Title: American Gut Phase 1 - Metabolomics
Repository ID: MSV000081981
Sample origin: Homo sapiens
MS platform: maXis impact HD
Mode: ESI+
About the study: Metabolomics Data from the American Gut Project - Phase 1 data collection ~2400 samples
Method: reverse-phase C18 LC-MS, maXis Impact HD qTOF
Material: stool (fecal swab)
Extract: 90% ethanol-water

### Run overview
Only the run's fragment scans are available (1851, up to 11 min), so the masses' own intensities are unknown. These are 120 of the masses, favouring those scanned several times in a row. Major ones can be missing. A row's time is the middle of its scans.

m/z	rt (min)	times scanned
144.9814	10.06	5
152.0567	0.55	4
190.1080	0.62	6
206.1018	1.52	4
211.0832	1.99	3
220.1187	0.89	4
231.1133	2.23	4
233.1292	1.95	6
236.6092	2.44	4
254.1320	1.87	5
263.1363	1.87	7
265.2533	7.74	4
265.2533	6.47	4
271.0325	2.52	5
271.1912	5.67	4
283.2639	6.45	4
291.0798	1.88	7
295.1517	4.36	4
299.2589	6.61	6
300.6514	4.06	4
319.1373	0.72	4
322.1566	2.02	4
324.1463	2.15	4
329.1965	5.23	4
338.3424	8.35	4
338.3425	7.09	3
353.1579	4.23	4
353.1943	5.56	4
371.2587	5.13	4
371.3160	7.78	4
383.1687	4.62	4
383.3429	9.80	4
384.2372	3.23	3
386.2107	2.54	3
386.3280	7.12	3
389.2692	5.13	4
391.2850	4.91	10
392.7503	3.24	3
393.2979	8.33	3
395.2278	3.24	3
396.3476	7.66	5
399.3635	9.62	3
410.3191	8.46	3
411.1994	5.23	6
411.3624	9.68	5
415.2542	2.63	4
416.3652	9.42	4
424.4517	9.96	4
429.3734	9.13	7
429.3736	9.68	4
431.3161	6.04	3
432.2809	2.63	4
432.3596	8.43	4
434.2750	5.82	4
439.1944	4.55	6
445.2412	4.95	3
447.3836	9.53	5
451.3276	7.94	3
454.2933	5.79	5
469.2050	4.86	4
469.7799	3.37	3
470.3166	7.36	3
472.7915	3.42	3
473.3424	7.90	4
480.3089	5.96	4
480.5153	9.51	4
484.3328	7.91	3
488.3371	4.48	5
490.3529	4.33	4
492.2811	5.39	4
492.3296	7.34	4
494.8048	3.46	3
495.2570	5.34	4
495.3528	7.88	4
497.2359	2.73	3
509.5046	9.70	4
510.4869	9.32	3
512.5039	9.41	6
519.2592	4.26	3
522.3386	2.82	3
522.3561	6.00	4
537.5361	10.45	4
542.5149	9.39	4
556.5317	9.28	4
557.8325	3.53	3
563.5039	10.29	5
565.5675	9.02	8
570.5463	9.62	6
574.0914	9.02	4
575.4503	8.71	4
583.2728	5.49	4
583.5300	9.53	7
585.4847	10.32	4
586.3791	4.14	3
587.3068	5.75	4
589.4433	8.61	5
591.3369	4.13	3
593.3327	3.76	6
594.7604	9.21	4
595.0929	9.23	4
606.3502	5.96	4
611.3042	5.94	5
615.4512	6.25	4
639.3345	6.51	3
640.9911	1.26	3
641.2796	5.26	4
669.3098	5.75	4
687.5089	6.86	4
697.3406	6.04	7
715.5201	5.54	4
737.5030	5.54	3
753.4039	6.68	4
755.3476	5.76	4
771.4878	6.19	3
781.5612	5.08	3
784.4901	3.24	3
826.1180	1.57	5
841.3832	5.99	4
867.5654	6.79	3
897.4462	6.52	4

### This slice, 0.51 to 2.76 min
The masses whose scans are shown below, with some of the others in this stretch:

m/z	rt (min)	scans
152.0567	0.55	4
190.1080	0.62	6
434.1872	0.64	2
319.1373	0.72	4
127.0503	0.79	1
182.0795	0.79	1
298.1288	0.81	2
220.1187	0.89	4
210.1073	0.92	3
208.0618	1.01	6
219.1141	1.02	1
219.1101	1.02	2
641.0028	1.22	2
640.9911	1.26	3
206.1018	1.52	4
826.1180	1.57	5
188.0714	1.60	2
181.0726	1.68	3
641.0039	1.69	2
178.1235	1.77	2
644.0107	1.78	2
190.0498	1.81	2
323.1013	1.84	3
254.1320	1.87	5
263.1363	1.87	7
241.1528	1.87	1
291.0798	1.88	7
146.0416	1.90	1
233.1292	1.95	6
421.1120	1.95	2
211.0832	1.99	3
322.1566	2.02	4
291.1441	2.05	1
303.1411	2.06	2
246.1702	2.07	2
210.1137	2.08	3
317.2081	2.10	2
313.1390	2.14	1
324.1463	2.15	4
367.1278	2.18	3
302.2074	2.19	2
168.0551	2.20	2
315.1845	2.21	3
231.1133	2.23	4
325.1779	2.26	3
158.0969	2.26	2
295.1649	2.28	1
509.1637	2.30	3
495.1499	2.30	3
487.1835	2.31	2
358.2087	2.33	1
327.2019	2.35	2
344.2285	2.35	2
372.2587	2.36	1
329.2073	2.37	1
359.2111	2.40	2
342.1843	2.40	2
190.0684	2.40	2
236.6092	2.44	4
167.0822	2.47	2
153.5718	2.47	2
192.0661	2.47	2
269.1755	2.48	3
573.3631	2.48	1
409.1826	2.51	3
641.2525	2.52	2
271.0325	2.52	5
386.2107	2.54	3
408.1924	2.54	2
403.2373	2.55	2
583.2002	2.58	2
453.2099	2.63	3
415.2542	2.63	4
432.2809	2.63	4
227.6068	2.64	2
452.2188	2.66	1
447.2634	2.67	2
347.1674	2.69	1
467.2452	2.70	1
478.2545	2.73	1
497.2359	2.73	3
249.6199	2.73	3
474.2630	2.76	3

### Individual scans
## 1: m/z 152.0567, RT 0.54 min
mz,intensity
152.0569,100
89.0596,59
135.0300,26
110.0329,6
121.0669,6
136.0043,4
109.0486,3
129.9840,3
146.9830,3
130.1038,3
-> Ion formula C5H6N5O+; adduct and structure open.

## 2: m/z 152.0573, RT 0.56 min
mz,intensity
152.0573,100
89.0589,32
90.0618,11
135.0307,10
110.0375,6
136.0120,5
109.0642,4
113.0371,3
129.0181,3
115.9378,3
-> Ion formula C5H6N5O+; adduct and structure open. A better scan would help confirm this.

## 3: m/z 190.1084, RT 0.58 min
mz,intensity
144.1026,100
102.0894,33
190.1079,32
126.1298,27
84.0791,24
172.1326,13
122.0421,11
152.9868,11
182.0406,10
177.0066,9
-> Tentative composition C8H16NO4+.

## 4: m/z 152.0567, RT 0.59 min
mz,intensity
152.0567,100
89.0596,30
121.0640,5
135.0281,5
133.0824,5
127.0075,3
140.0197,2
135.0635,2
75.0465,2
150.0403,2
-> Ion formula C5H6N5O+; adduct and structure open. A better scan would help confirm this.

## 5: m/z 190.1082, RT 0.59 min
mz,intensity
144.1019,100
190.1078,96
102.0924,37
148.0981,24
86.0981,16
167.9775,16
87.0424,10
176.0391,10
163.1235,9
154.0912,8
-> Ion formula C8H16NO4+; adduct and structure open. A better scan would help confirm this.
Peak assignments: m/z 102.0924 C5H12NO+ loss of C3H4O3; m/z 144.1019 C7H14NO2+ loss of CH2O2; m/z 190.1078 C8H16NO4+ precursor

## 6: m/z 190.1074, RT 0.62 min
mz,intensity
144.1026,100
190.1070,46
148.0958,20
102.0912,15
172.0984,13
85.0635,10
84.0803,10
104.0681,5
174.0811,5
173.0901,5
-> Ion formula C8H16NO4+; adduct and structure open. Likely class: Carboxylic acids and derivatives. A better scan would help confirm this.
Peak assignments: m/z 84.0803 C5H10N+; m/z 102.0912 C5H12NO+ loss of C3H4O3; m/z 144.1026 C7H14NO2+ loss of CH2O2; m/z 190.1070 C8H16NO4+ precursor

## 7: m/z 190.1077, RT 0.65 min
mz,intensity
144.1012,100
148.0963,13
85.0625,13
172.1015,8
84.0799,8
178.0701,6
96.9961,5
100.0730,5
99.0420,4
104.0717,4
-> Ion formula C8H16NO4+; adduct and structure open. Likely class: Carboxylic acids and derivatives. A better scan would help confirm this.
Peak assignments: m/z 84.0799 C5H10N+; m/z 144.1012 C7H14NO2+ loss of CH2O2; m/z 148.0963 C6H14NO3+ loss of C2H2O

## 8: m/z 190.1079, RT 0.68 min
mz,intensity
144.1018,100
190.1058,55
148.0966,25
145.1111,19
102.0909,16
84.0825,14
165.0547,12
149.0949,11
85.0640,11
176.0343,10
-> Neutral losses: C2H2O to 148.0966, CH2O2 to 144.1018. Tentative formulas, best first: C8H16NO4+, score 0.95. The first would be C8H15NO4 as [M+H]+. Under C8H16NO4+: assigned product ions: 148.0966 C6H14NO3+, 144.1018 C7H14NO2+, 102.0909 C5H12NO+, 85.0640 C5H9O+. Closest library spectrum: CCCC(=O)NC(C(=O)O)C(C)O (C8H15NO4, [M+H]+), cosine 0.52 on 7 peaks; too weak to name it.

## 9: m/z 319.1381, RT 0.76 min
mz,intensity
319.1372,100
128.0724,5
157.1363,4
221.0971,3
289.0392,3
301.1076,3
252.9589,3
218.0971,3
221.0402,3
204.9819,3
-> Tentative composition C13H20N4NaO4+. This ion alone may not settle the call.

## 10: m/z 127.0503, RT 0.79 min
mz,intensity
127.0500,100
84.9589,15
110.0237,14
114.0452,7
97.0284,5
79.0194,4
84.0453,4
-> Ion formula C5H7N2O2+; adduct and structure open. A better scan would help confirm this.

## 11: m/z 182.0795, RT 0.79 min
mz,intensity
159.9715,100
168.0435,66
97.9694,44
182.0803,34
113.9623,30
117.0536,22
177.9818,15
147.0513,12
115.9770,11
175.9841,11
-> Likely inorganic or metal-containing ion. A better scan would help confirm this.

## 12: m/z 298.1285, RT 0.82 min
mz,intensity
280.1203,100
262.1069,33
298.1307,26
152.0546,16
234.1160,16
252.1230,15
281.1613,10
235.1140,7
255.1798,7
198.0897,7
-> Tentative composition C14H20NO6+.

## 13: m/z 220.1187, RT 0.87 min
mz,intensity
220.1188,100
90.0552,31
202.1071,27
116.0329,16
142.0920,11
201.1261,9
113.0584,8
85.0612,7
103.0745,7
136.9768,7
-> [M+H]+ of C9H17NO5; a weak lead is pantothenic acid, CC(C)(CO)C(O)C(=O)NCCC(=O)O or something close to it.

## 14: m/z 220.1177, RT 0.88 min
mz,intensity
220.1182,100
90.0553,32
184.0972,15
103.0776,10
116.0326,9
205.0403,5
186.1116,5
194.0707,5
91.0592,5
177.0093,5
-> [M+H]+ of C9H17NO5; best candidate, uncertain: pantothenic acid, CC(C)(CO)C(O)C(=O)NCCC(=O)O.

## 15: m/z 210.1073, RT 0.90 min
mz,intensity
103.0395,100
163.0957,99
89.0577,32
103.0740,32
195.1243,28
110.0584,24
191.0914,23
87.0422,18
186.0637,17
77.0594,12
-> Small ions: 103.0395 C4H7O3+, 77.0594 C3H9O2+. Formula: undetermined. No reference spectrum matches.

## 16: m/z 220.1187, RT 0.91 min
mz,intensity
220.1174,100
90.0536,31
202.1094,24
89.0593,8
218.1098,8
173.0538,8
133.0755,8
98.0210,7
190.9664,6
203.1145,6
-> Ion formula C9H18NO5+; adduct and structure open.

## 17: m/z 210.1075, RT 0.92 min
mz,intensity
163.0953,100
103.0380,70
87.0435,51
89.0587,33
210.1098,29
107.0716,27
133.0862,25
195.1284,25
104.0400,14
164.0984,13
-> Formula: undetermined. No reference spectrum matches.

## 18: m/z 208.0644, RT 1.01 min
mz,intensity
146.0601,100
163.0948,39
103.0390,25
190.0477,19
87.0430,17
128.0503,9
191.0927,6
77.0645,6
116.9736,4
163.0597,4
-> Small ions: 128.0503 C9H6N+, 103.0390 C4H7O3+. Formula: undetermined. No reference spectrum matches.

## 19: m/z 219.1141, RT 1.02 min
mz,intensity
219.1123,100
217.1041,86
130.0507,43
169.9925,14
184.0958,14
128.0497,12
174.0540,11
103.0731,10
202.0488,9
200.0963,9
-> Neutral losses: C3H9NO2 to 128.0497. Small ions: 128.0497 C9H6N+. Formula: undetermined. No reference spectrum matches.

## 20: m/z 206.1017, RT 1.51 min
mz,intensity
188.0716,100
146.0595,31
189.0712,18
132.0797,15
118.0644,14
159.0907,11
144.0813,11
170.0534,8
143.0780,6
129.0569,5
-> Small ions: 144.0813 C10H10N+. Formula: undetermined. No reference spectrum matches.

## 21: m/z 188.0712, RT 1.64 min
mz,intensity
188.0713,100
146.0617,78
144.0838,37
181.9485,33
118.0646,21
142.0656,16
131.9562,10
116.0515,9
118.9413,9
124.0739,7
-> Ion formula C11H10NO2+; adduct and structure open.

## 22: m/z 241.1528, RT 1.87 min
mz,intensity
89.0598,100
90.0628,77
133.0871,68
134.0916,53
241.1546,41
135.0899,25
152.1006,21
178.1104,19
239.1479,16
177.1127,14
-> Tentative composition C10H22N2NaO3+. This ion alone may not settle the call.

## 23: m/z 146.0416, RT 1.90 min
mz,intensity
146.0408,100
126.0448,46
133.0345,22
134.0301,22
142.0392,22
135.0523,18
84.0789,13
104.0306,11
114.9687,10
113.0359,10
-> Neutral losses: C2H2O to 104.0306. Formula: undetermined. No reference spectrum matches.

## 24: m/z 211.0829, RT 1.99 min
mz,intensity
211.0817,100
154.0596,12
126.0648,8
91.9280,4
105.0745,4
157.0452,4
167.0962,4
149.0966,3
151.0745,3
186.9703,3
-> Tentative composition C8H11N4O3+.

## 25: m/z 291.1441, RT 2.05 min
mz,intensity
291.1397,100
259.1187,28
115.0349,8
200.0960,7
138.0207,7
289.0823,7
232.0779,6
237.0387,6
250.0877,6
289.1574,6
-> Neutral losses: CH4O to 259.1187. Formula: undetermined. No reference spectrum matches.

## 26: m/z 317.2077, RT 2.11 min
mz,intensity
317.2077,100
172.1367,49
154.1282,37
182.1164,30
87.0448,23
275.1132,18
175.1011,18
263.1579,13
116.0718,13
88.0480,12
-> Small ions: 87.0448 C4H7O2+. Formula: undetermined. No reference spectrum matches.

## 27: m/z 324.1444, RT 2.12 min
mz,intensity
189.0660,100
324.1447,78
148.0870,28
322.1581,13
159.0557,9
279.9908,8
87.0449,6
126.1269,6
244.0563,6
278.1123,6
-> Small ions: 148.0870 C8H10N3+, 87.0449 C4H7O2+. Formula: undetermined. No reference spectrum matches.

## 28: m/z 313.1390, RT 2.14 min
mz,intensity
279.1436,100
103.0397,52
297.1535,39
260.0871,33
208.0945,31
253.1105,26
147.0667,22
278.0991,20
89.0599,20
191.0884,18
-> Small ions: 147.0667 C7H7N4+, 103.0397 C4H7O3+, 89.0599 C4H9O2+. Possible markers: 89.0599 (polyethylene glycol unit). Formula: undetermined. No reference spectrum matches.

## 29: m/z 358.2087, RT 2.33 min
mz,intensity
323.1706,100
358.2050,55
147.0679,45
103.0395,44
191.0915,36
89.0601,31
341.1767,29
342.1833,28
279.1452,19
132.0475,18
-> Neutral losses: H2O + NH3 to 323.1706. Small ions: 103.0395 C4H7O3+, 89.0601 C4H9O2+. Possible markers: 89.0601 (polyethylene glycol unit). Formula: undetermined. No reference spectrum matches.

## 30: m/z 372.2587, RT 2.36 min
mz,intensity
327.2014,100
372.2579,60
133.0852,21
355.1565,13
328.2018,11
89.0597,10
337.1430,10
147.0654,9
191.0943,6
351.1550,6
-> Neutral losses: C2H7N to 327.2014. Small ions: 89.0597 C4H9O2+. Formula: undetermined. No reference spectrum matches.

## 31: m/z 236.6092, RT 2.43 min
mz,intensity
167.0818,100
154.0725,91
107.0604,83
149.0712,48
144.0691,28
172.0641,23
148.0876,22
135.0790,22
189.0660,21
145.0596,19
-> Formula: undetermined. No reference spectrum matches.

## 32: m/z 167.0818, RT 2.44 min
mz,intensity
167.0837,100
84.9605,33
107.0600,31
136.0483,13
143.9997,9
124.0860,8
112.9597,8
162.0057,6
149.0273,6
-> Neutral losses: C2H4O2 to 107.0600. Small ions: 107.0600 C6H7N2+. Formula: undetermined. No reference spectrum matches.

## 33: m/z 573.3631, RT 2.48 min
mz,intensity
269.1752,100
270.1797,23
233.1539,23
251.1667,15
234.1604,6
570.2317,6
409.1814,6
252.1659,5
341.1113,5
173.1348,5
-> Ion formula C30H53O10+; adduct and structure open. A better scan would help confirm this.
Peak assignments: m/z 233.1539 C15H21O2+; m/z 269.1752 C15H25O4+

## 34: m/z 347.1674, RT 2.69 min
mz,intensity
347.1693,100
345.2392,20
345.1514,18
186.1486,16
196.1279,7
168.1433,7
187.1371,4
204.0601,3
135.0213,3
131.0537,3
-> Formula: undetermined. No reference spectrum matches.

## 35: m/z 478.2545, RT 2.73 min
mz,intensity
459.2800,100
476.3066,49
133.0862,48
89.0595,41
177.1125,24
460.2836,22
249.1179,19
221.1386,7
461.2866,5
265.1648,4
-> Small ions: 89.0595 C4H9O2+. Possible markers: 89.0595 (polyethylene glycol unit). Formula: undetermined. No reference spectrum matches.

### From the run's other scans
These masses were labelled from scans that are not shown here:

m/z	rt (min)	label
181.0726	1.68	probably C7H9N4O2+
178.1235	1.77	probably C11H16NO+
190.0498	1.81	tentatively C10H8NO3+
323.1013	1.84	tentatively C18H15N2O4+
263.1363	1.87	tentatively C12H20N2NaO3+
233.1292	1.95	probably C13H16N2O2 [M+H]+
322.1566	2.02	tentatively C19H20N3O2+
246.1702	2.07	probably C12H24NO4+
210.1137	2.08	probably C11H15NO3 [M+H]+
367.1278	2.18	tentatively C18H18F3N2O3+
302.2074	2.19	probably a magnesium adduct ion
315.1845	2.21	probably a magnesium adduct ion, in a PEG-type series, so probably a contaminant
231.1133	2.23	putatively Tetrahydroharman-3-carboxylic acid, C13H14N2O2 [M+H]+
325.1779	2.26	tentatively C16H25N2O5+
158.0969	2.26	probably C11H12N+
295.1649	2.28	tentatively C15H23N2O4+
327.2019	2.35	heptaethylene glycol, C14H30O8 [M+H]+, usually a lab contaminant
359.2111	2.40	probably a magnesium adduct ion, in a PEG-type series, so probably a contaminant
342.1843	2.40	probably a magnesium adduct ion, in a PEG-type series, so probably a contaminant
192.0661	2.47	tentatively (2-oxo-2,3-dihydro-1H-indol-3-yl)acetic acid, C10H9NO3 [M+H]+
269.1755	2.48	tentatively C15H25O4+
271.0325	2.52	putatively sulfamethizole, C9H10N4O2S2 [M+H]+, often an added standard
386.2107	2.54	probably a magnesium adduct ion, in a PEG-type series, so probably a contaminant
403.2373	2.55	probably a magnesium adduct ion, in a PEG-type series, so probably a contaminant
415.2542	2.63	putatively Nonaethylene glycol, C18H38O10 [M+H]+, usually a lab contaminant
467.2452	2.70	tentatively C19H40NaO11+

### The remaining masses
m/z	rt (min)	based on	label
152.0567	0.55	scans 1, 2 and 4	probably C5H6N5O+
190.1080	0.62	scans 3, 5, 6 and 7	tentatively C8H16NO4+
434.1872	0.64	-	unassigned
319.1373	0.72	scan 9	tentatively C13H20N4NaO4+
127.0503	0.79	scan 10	probably C5H7N2O2+
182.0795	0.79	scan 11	probably an inorganic or metal-containing ion
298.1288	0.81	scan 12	tentatively C14H20NO6+
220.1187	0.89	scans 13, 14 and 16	tentatively pantothenic acid or an isomer, C9H17NO5 [M+H]+
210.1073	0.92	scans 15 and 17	unassigned
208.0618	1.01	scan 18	unassigned
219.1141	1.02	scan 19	unassigned
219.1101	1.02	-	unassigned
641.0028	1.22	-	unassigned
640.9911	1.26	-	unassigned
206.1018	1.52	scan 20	unassigned
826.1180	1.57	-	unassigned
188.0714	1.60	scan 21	probably C11H10NO2+
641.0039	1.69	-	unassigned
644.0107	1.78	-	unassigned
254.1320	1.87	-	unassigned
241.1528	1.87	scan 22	tentatively C10H22N2NaO3+
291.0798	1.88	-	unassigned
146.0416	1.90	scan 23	unassigned
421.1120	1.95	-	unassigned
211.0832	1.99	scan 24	tentatively C8H11N4O3+
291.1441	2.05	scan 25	unassigned
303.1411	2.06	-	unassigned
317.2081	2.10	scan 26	unassigned
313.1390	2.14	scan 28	unassigned
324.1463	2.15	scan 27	unassigned
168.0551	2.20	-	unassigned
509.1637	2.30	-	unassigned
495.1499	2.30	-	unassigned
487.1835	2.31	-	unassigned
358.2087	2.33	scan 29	unassigned
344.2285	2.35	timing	probably [M+NH4]+ of the molecule that gives 327.2019 (heptaethylene glycol), usually a lab contaminant
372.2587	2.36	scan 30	unassigned
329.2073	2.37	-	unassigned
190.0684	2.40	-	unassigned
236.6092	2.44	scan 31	unassigned
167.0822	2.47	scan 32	unassigned
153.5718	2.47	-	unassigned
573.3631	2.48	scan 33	probably C30H53O10+
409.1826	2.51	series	probably an ethoxylated polymer, in a series with steps of C2H4O
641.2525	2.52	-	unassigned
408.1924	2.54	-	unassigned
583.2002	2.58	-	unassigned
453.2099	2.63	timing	probably [M+K]+ of the molecule that gives 415.2542 (putatively Nonaethylene glycol), usually a lab contaminant
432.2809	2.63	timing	probably [M+NH4]+ of the molecule that gives 415.2542 (putatively Nonaethylene glycol), usually a lab contaminant
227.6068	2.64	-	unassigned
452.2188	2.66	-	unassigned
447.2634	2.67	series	probably an ethoxylated polymer, in a series with steps of C2H4O
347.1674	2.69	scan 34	unassigned
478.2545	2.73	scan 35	unassigned
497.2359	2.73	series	probably an ethoxylated polymer, in a series with steps of C2H4O
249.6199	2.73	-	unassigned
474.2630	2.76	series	probably an ethoxylated polymer, in a series with steps of C2H4O

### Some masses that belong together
- At 2.35 min, 2 masses probably come from one molecule, heptaethylene glycol (C14H30O8), usually a lab contaminant: 327.2019 [M+H]+ and 344.2285 [M+NH4]+.
- At 2.63 min, 3 masses probably come from one molecule, putatively Nonaethylene glycol (C18H38O10), usually a lab contaminant: 415.2542 [M+H]+, 432.2809 [M+NH4]+ and 453.2099 [M+K]+.